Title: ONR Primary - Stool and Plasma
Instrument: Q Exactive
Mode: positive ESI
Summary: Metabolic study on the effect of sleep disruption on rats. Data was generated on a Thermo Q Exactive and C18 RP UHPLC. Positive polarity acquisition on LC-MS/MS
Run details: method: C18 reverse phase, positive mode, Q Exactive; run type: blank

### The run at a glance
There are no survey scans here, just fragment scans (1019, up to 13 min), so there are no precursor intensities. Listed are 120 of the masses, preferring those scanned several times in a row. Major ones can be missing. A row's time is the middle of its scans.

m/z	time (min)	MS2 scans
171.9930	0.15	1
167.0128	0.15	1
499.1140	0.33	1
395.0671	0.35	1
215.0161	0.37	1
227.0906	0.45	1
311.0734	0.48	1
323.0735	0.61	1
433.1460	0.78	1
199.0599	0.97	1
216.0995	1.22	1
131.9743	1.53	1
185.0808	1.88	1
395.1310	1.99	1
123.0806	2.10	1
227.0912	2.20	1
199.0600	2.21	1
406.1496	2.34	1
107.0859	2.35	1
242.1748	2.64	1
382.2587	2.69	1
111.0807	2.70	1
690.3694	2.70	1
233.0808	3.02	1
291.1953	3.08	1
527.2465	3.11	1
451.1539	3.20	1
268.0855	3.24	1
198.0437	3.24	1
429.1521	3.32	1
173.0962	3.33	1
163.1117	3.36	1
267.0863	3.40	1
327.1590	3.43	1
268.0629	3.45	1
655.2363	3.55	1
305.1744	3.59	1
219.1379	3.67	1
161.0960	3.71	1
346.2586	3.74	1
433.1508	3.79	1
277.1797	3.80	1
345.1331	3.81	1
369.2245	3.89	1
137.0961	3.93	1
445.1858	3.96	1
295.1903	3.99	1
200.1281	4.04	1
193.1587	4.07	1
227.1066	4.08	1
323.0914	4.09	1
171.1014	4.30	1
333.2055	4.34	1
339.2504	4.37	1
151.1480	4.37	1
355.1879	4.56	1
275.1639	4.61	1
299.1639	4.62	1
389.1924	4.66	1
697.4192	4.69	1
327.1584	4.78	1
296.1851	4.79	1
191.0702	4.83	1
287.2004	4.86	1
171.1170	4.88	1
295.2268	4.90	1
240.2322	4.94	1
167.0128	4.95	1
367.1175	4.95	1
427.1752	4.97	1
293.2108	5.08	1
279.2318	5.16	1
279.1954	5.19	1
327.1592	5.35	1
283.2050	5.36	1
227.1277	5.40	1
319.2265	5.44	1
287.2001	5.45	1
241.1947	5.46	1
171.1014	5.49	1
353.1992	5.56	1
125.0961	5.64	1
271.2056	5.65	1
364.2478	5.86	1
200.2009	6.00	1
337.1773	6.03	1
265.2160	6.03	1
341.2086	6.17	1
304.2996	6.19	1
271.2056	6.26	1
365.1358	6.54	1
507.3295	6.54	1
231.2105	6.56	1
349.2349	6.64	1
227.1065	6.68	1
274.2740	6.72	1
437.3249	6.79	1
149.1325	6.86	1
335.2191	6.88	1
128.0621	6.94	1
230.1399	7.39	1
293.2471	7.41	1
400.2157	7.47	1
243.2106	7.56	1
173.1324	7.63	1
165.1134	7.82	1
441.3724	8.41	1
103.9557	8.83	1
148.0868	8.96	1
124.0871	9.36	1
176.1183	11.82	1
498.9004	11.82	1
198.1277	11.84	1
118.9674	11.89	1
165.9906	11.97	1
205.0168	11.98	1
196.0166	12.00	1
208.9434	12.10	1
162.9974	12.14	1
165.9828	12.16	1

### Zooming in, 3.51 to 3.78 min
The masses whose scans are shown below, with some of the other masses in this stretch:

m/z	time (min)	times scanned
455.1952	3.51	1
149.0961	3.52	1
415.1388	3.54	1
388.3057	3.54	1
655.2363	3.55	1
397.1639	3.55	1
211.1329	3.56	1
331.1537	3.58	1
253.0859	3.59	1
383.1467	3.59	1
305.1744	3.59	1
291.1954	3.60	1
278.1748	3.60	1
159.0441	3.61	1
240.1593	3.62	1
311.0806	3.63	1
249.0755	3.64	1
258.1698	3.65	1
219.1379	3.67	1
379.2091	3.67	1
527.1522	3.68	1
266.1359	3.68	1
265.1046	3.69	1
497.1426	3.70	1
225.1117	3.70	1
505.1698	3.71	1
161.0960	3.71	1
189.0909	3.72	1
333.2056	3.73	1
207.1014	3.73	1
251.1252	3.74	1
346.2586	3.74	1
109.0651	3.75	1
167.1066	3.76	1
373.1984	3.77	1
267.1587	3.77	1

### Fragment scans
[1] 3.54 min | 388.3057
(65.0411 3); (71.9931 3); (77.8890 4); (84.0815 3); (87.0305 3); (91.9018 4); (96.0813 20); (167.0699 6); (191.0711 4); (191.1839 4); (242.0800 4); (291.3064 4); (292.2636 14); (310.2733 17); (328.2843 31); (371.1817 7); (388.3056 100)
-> Tentative composition C21H42NO5+.
Peak formulas, by exact mass:
- 388.3056 C21H42NO5+ (precursor)
- 328.2843 C19H38NO3+ (loss of C2H4O2)
- 292.2636 C19H34NO+
- 167.0699 C9H11O3+
- 96.0813 C6H10N+
- 84.0815 C5H10N+

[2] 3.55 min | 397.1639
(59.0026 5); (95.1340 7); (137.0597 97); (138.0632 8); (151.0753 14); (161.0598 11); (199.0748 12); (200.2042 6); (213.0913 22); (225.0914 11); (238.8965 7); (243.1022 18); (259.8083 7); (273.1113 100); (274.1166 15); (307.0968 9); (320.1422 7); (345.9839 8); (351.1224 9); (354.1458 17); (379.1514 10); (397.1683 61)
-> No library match. Ranked ion formulas (unconfirmed): C15H29N2O8S+, score 0.75. The first would be C15H28N2O8S as [M+H]+. Assuming C15H29N2O8S+: fragments: 351.1224 C13H23N2O7S+, 307.0968 C11H19N2O6S+, 273.1113 C8H21N2O6S+, 243.1022 C7H19N2O5S+, 225.0914 C7H17N2O4S+, 161.0598 C10H9O2+, 151.0753 C9H11O2+, 137.0597 C8H9O2+.

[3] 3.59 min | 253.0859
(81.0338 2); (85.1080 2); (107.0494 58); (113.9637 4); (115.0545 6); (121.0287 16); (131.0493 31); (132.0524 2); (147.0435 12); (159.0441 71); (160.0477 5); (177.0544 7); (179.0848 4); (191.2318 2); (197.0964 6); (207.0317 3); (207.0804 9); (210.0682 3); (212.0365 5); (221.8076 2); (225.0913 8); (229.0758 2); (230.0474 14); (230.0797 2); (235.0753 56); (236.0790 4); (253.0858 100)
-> C16H13O3+; most likely C16H12O3 as [M+H]+. No structure assigned.
Ranked candidates for C16H12O3 [M+H]+:
- 3-[(4-hydroxyphenyl)methylidene]chromen-4-one, O=C1C(=Cc2ccc(O)cc2)COc2ccccc21: 0.10
- something else: 0.90
Peak formulas, by exact mass:
- 253.0858 C16H13O3+ (precursor)
- 235.0753 C16H11O2+ (loss of H2O)
- 225.0913 C15H13O2+ (loss of CO)
- 207.0804 C15H11O+ (loss of CH2O2)
- 197.0964 C14H13O+ (loss of C2O2)
- 177.0544 C10H9O3+ (loss of C6H4)
- 159.0441 C10H7O2+ (loss of C6H6O)
- 147.0435 C9H7O2+ (loss of C7H6O)
- 131.0493 C9H7O+ (loss of C7H6O2)
- 121.0287 C7H5O2+ (loss of C9H8O)
- 115.0545 C9H7+ (loss of C7H6O3)
- 107.0494 C7H7O+ (loss of C9H6O2)

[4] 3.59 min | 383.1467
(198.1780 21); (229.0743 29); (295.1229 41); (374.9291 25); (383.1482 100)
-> Tentative composition C20H24NaO6+. This scan alone may not settle the call.

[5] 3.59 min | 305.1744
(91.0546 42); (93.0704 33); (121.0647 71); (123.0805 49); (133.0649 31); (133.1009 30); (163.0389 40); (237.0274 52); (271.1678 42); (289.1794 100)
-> Tentative composition C18H25O4+.
Peak formulas, by exact mass:
- 163.0389 C9H7O3+ (loss of C9H18O)
- 133.1009 C10H13+ (loss of C8H12O4)
- 133.0649 C9H9O+ (loss of C9H16O3)
- 123.0805 C8H11O+ (loss of C10H14O3)
- 121.0647 C8H9O+ (loss of C10H16O3)
- 93.0704 C7H9+
- 91.0546 C7H7+

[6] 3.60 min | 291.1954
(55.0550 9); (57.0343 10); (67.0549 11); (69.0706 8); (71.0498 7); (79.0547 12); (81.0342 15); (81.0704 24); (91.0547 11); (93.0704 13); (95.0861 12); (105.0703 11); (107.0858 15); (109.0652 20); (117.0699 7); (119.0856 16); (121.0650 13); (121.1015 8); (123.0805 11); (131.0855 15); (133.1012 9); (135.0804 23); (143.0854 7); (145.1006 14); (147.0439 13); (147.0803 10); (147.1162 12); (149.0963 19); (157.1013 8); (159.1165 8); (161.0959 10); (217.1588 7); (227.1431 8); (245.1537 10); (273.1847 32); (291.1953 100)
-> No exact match. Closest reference: FA 18:3;O2 ([M+H-H2O]+ 293.2111), shifted by -2.0157 (-H2). That gives C18H27O3+. The formula is firmer than the structure.
Peak formulas, by exact mass:
- 291.1953 C18H27O3+ (precursor)
- 273.1847 C18H25O2+ (loss of H2O)
- 161.0959 C11H13O+ (loss of C7H14O2)
- 159.1165 C12H15+ (loss of C6H12O3)
- 157.1013 C12H13+ (loss of C6H14O3)
- 149.0963 C10H13O+ (loss of C8H14O2)
- 147.1162 C11H15+ (loss of C7H12O3)
- 147.0803 C10H11O+ (loss of C8H16O2)
- 145.1006 C11H13+ (loss of C7H14O3)
- 143.0854 C11H11+ (loss of C7H16O3)
- 135.0804 C9H11O+ (loss of C9H16O2)
- 133.1012 C10H13+ (loss of C8H14O3)
- 131.0855 C10H11+ (loss of C8H16O3)
- 123.0805 C8H11O+ (loss of C10H16O2)
- 121.1015 C9H13+ (loss of C9H14O3)
- 121.0650 C8H9O+ (loss of C10H18O2)
- 119.0856 C9H11+ (loss of C9H16O3)
- 117.0699 C9H9+ (loss of C9H18O3)
- 109.0652 C7H9O+ (loss of C11H18O2)
- 107.0858 C8H11+ (loss of C10H16O3)
- 105.0703 C8H9+ (loss of C10H18O3)
- 95.0861 C7H11+ (loss of C11H16O3)
- 93.0704 C7H9+ (loss of C11H18O3)
- 91.0547 C7H7+
- 81.0704 C6H9+
- 81.0342 C5H5O+
- 79.0547 C6H7+
- 71.0498 C4H7O+
- 69.0706 C5H9+
- 67.0549 C5H7+
- 57.0343 C3H5O+
- 55.0550 C4H7+

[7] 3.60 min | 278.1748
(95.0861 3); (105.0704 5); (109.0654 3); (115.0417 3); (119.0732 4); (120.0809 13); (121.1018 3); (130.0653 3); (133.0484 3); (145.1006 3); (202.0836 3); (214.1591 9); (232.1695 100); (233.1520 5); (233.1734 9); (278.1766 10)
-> C16H24NO3+; most likely C16H23NO3 as [M+H]+. No structure assigned.
Ranked candidates for C16H23NO3 [M+H]+:
- CCCCCC(=O)CNC(Cc1ccccc1)C(=O)O (in silico): 0.18
- something else: 0.82
Peak formulas, by exact mass:
- 278.1766 C16H24NO3+ (precursor)
- 232.1695 C15H22NO+ (loss of CH2O2)
- 214.1591 C15H20N+ (loss of CH2O2 + H2O)
- 120.0809 C8H10N+ (loss of C8H14O3)
- 105.0704 C8H9+ (loss of C8H15NO3)

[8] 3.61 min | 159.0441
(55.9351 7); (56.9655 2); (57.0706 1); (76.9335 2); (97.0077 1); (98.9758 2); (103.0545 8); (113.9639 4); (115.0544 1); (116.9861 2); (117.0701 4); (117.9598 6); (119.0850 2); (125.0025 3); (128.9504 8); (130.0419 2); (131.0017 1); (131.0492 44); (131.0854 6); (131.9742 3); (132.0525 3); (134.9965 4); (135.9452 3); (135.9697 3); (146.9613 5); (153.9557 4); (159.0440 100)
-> The ion is C10H7O2+. Another ion of the same compound would help confirm this.
Peak formulas, by exact mass:
- 159.0440 C10H7O2+ (precursor)
- 131.0492 C9H7O+ (loss of CO)
- 103.0545 C8H7+ (loss of C2O2)

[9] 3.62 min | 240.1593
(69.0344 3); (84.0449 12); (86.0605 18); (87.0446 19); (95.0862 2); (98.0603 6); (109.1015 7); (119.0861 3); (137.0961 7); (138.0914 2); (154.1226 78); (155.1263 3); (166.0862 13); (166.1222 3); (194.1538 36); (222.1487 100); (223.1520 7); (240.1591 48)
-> C13H22NO3+; most likely C13H21NO3 as [M+H]+. No structure assigned.
Peak formulas, by exact mass:
- 240.1591 C13H22NO3+ (precursor)
- 222.1487 C13H20NO2+ (loss of H2O)
- 194.1538 C12H20NO+ (loss of CH2O2)
- 166.0862 C9H12NO2+ (loss of C4H10O)
- 154.1226 C9H16NO+ (loss of C4H6O2)
- 137.0961 C9H13O+ (loss of C4H9NO2)
- 109.1015 C8H13+ (loss of C5H9NO3)
- 98.0603 C5H8NO+ (loss of C8H14O2)
- 87.0446 C4H7O2+ (loss of C9H15NO)
- 86.0605 C4H8NO+ (loss of C9H14O2)
- 84.0449 C4H6NO+ (loss of C9H16O2)

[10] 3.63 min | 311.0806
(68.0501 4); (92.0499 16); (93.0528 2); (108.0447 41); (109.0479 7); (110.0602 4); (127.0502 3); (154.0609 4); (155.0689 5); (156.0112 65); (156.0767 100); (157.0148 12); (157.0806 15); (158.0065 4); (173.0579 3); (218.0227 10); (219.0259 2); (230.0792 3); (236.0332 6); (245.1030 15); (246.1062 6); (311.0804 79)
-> [M+H]+ of C12H14N4O4S, probably Sulfadimethoxine, COc1cc(NS(=O)(=O)c2ccc(N)cc2)nc(OC)n1. Likely class: Benzene and substituted derivatives.
Ranked candidates for C12H14N4O4S [M+H]+:
- Sulfadimethoxine, COc1cc(NS(=O)(=O)c2ccc(N)cc2)nc(OC)n1: 0.79
- sulphamoprine, COc1cc(OC)nc(NS(=O)(=O)c2ccc(N)cc2)n1: 0.09
- Sulfadoxine, COc1ncnc(NS(=O)(=O)c2ccc(N)cc2)c1OC: 0.05
- something else: 0.07
Peak formulas, by exact mass:
- 311.0804 C12H15N4O4S+ (precursor)
- 245.1030 C12H13N4O2+ (loss of H2O2S)
- 218.0227 C6H8N3O4S+ from *S(=O)(=O)Nc1cc(OC)nc(OC)n1
- 156.0767 C6H10N3O2+ from *Nc1cc(OC)nc(OC)n1
- 156.0112 C6H6NO2S+ from *S(=O)(=O)c1ccc(N)cc1
- 154.0609 C6H8N3O2+ from *Nc1cc(OC)nc(OC)n1
- 110.0602 C6H8NO+
- 108.0447 C6H6NO+
- 92.0499 C6H6N+ from *c1ccc(N)cc1

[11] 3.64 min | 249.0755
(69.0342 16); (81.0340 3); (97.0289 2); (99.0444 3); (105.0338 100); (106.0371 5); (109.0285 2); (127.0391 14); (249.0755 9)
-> The ion is C13H13O5+.
Ranked candidates:
- O=C(OC1C2OCC(O2)C2OC21)c1ccccc1 as [M+H]+: 0.12
- O=C(OC1COC2C(=O)COC12)c1ccccc1 as [M+H]+: 0.12
- O=C(OC1C(O)C2COC(O2)C1O)c1ccccc1 as [M+H-H2O]+: 0.05
- O=C(OC1C2COC(O2)C2OC12)c1ccccc1 as [M+H]+ (in silico): 0.03
- something else: 0.68
Peak formulas, by exact mass:
- 249.0755 C13H13O5+ (precursor)
- 127.0391 C6H7O3+ (loss of C7H6O2)
- 105.0338 C7H5O+ (loss of C6H8O4)
- 69.0342 C4H5O+ (loss of C9H8O4)

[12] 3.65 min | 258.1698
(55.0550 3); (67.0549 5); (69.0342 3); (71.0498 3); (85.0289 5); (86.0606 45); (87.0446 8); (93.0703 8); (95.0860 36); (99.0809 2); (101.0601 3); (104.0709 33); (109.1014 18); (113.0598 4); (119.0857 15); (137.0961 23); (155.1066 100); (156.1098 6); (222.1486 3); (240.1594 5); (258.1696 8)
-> C13H24NO4+; most likely C13H23NO4 as [M+H]+. No structure assigned.
Peak formulas, by exact mass:
- 258.1696 C13H24NO4+ (precursor)
- 240.1594 C13H22NO3+ (loss of H2O)
- 155.1066 C9H15O2+ (loss of C4H9NO2)
- 137.0961 C9H13O+ (loss of C4H11NO3)
- 119.0857 C9H11+
- 113.0598 C6H9O2+ (loss of C7H15NO2)
- 109.1014 C8H13+ (loss of C5H11NO4)
- 104.0709 C4H10NO2+ (loss of C9H14O2)
- 95.0860 C7H11+ (loss of C6H13NO4)
- 93.0703 C7H9+ (loss of C6H15NO4)
- 87.0446 C4H7O2+ (loss of C9H17NO2)
- 86.0606 C4H8NO+ (loss of C9H16O3)
- 85.0289 C4H5O2+ (loss of C9H19NO2)
- 67.0549 C5H7+ (loss of C8H17NO4)

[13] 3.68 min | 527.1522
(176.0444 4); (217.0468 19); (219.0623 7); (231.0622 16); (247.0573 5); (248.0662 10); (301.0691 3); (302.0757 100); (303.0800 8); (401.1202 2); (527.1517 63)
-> C25H28NaO11+; most likely C25H28O11 as [M+Na]+. No structure assigned.

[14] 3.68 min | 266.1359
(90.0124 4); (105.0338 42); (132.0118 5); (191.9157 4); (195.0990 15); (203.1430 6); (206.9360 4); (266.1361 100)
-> The ion is C12H21NNaO4+. Another ion of the same compound would help confirm this.
Peak formulas, by exact mass:
- 266.1361 C12H21NNaO4+ (precursor)
- 195.0990 C9H16NaO3+ (loss of C3H5NO)
- 105.0338 C7H5O+

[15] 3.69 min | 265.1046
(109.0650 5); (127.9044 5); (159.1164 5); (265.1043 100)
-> Tentative composition C12H18NaO5+. Another ion of the same compound would help confirm this.

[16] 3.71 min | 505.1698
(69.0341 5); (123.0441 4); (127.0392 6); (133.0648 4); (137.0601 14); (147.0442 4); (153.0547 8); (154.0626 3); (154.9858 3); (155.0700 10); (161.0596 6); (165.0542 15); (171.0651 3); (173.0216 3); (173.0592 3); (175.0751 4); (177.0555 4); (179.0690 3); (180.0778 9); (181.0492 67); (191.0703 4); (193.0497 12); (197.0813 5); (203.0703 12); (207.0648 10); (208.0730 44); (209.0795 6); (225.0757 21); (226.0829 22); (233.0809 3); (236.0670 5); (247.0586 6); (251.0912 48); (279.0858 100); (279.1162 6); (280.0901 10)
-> Elutes with scan 13, and together they fit one molecule, C25H28O11, as [M+Na]+ there and [M+H]+ here. So this ion is probably C25H29O11+.
Peak formulas, by exact mass:
- 251.0912 C13H15O5+
- 225.0757 C11H13O5+
- 208.0730 C11H12O4+•
- 207.0648 C11H11O4+
- 203.0703 C12H11O3+
- 197.0813 C10H13O4+
- 193.0497 C10H9O4+
- 191.0703 C11H11O3+
- 181.0492 C9H9O4+
- 175.0751 C11H11O2+
- 165.0542 C9H9O3+
- 161.0596 C10H9O2+
- 155.0700 C8H11O3+
- 153.0547 C8H9O3+
- 137.0601 C8H9O2+
- 127.0392 C6H7O3+
- 69.0341 C4H5O+

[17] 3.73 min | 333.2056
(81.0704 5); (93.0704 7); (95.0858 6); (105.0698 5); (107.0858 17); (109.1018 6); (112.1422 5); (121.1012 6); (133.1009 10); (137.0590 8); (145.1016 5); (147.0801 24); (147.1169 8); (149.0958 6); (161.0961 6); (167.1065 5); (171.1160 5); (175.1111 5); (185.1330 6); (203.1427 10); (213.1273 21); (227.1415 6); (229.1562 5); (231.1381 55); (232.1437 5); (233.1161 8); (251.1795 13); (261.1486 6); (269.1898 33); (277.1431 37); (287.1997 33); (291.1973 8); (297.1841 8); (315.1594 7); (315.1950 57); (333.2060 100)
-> C20H29O4+; most likely C20H28O4 as [M+H]+. No structure assigned.
Peak formulas, by exact mass:
- 333.2060 C20H29O4+ (precursor)
- 277.1431 C16H21O4+ (loss of C4H8)
- 269.1898 C19H25O+ (loss of CH2O2 + H2O)
- 261.1486 C16H21O3+ (loss of C4H8O)
- 251.1795 C19H23+
- 231.1381 C15H19O2+ (loss of C5H10O2)
- 213.1273 C15H17O+ (loss of C5H12O3)
- 203.1427 C14H19O+ (loss of C6H10O3)
- 185.1330 C14H17+ (loss of C6H12O4)
- 175.1111 C12H15O+ (loss of C8H14O3)
- 167.1065 C10H15O2+ (loss of C10H14O2)
- 161.0961 C11H13O+ (loss of C9H16O3)
- 149.0958 C10H13O+ (loss of C10H16O3)
- 147.1169 C11H15+ (loss of C9H14O4)
- 147.0801 C10H11O+ (loss of C10H18O3)
- 145.1016 C11H13+ (loss of C9H16O4)
- 137.0590 C8H9O2+ (loss of C12H20O2)
- 133.1009 C10H13+
- 121.1012 C9H13+
- 109.1018 C8H13+
- 107.0858 C8H11+
- 105.0698 C8H9+
- 95.0858 C7H11+
- 93.0704 C7H9+
- 81.0704 C6H9+

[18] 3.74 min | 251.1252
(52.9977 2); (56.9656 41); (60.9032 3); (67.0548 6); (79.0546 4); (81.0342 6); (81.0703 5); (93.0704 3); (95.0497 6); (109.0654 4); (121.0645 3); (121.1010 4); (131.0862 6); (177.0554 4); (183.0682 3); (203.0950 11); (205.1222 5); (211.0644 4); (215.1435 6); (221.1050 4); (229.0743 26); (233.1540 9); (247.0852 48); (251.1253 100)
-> Tentative composition C12H20NaO4+. This spectrum alone may not be enough to confirm it. Much of the strong signal is not assigned to this ion.

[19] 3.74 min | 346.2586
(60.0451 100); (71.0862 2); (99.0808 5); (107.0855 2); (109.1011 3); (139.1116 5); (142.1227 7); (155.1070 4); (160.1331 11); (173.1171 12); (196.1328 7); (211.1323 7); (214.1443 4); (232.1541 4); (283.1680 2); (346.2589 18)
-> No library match. Formula: undetermined. Low-mass fragments fit 160.1331 C8H18NO2+, 142.1227 C8H16NO+, 139.1116 C9H15O+, 99.0808 C6H11O+.

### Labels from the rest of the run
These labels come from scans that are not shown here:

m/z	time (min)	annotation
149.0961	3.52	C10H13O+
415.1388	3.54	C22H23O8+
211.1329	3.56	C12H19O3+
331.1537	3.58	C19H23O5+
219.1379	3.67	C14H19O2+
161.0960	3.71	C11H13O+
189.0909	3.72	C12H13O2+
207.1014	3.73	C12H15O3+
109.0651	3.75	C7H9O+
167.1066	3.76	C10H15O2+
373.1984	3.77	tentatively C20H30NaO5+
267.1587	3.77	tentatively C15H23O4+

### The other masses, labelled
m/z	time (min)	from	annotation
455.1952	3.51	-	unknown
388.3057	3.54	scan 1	tentatively C21H42NO5+
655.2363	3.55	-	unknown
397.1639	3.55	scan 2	unknown
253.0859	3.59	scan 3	probably C16H12O3 [M+H]+
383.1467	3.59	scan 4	tentatively C20H24NaO6+
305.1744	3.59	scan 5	tentatively C18H25O4+
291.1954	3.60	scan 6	C18H27O3+
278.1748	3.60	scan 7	probably C16H23NO3 [M+H]+
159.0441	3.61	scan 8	probably C10H7O2+
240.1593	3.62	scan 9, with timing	probably [M+H-H2O]+ of the molecule that gives 258.1698 (C13H23NO4)
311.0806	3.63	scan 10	likely Sulfadimethoxine, C12H14N4O4S [M+H]+, often an added standard
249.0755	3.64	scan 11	C13H13O5+
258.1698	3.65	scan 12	probably C13H23NO4 [M+H]+
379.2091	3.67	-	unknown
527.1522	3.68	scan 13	probably C25H28O11 [M+Na]+
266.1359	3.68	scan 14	probably C12H21NNaO4+
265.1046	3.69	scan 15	tentatively C12H18NaO5+
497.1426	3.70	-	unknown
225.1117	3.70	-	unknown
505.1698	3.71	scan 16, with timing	probably [M+H]+ of the molecule that gives 527.1522 (C25H28O11)
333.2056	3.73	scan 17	probably C20H28O4 [M+H]+
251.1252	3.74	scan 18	tentatively C12H20NaO4+ (the spectrum may be mixed)
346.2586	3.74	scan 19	unknown

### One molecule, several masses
- At 3.65 min, 2 masses probably come from one molecule, C13H23NO4: 258.1698 [M+H]+ and 240.1593 [M+H-H2O]+.
- At 3.68 min, 2 masses probably come from one molecule, C25H28O11: 527.1522 [M+Na]+ and 505.1698 [M+H]+.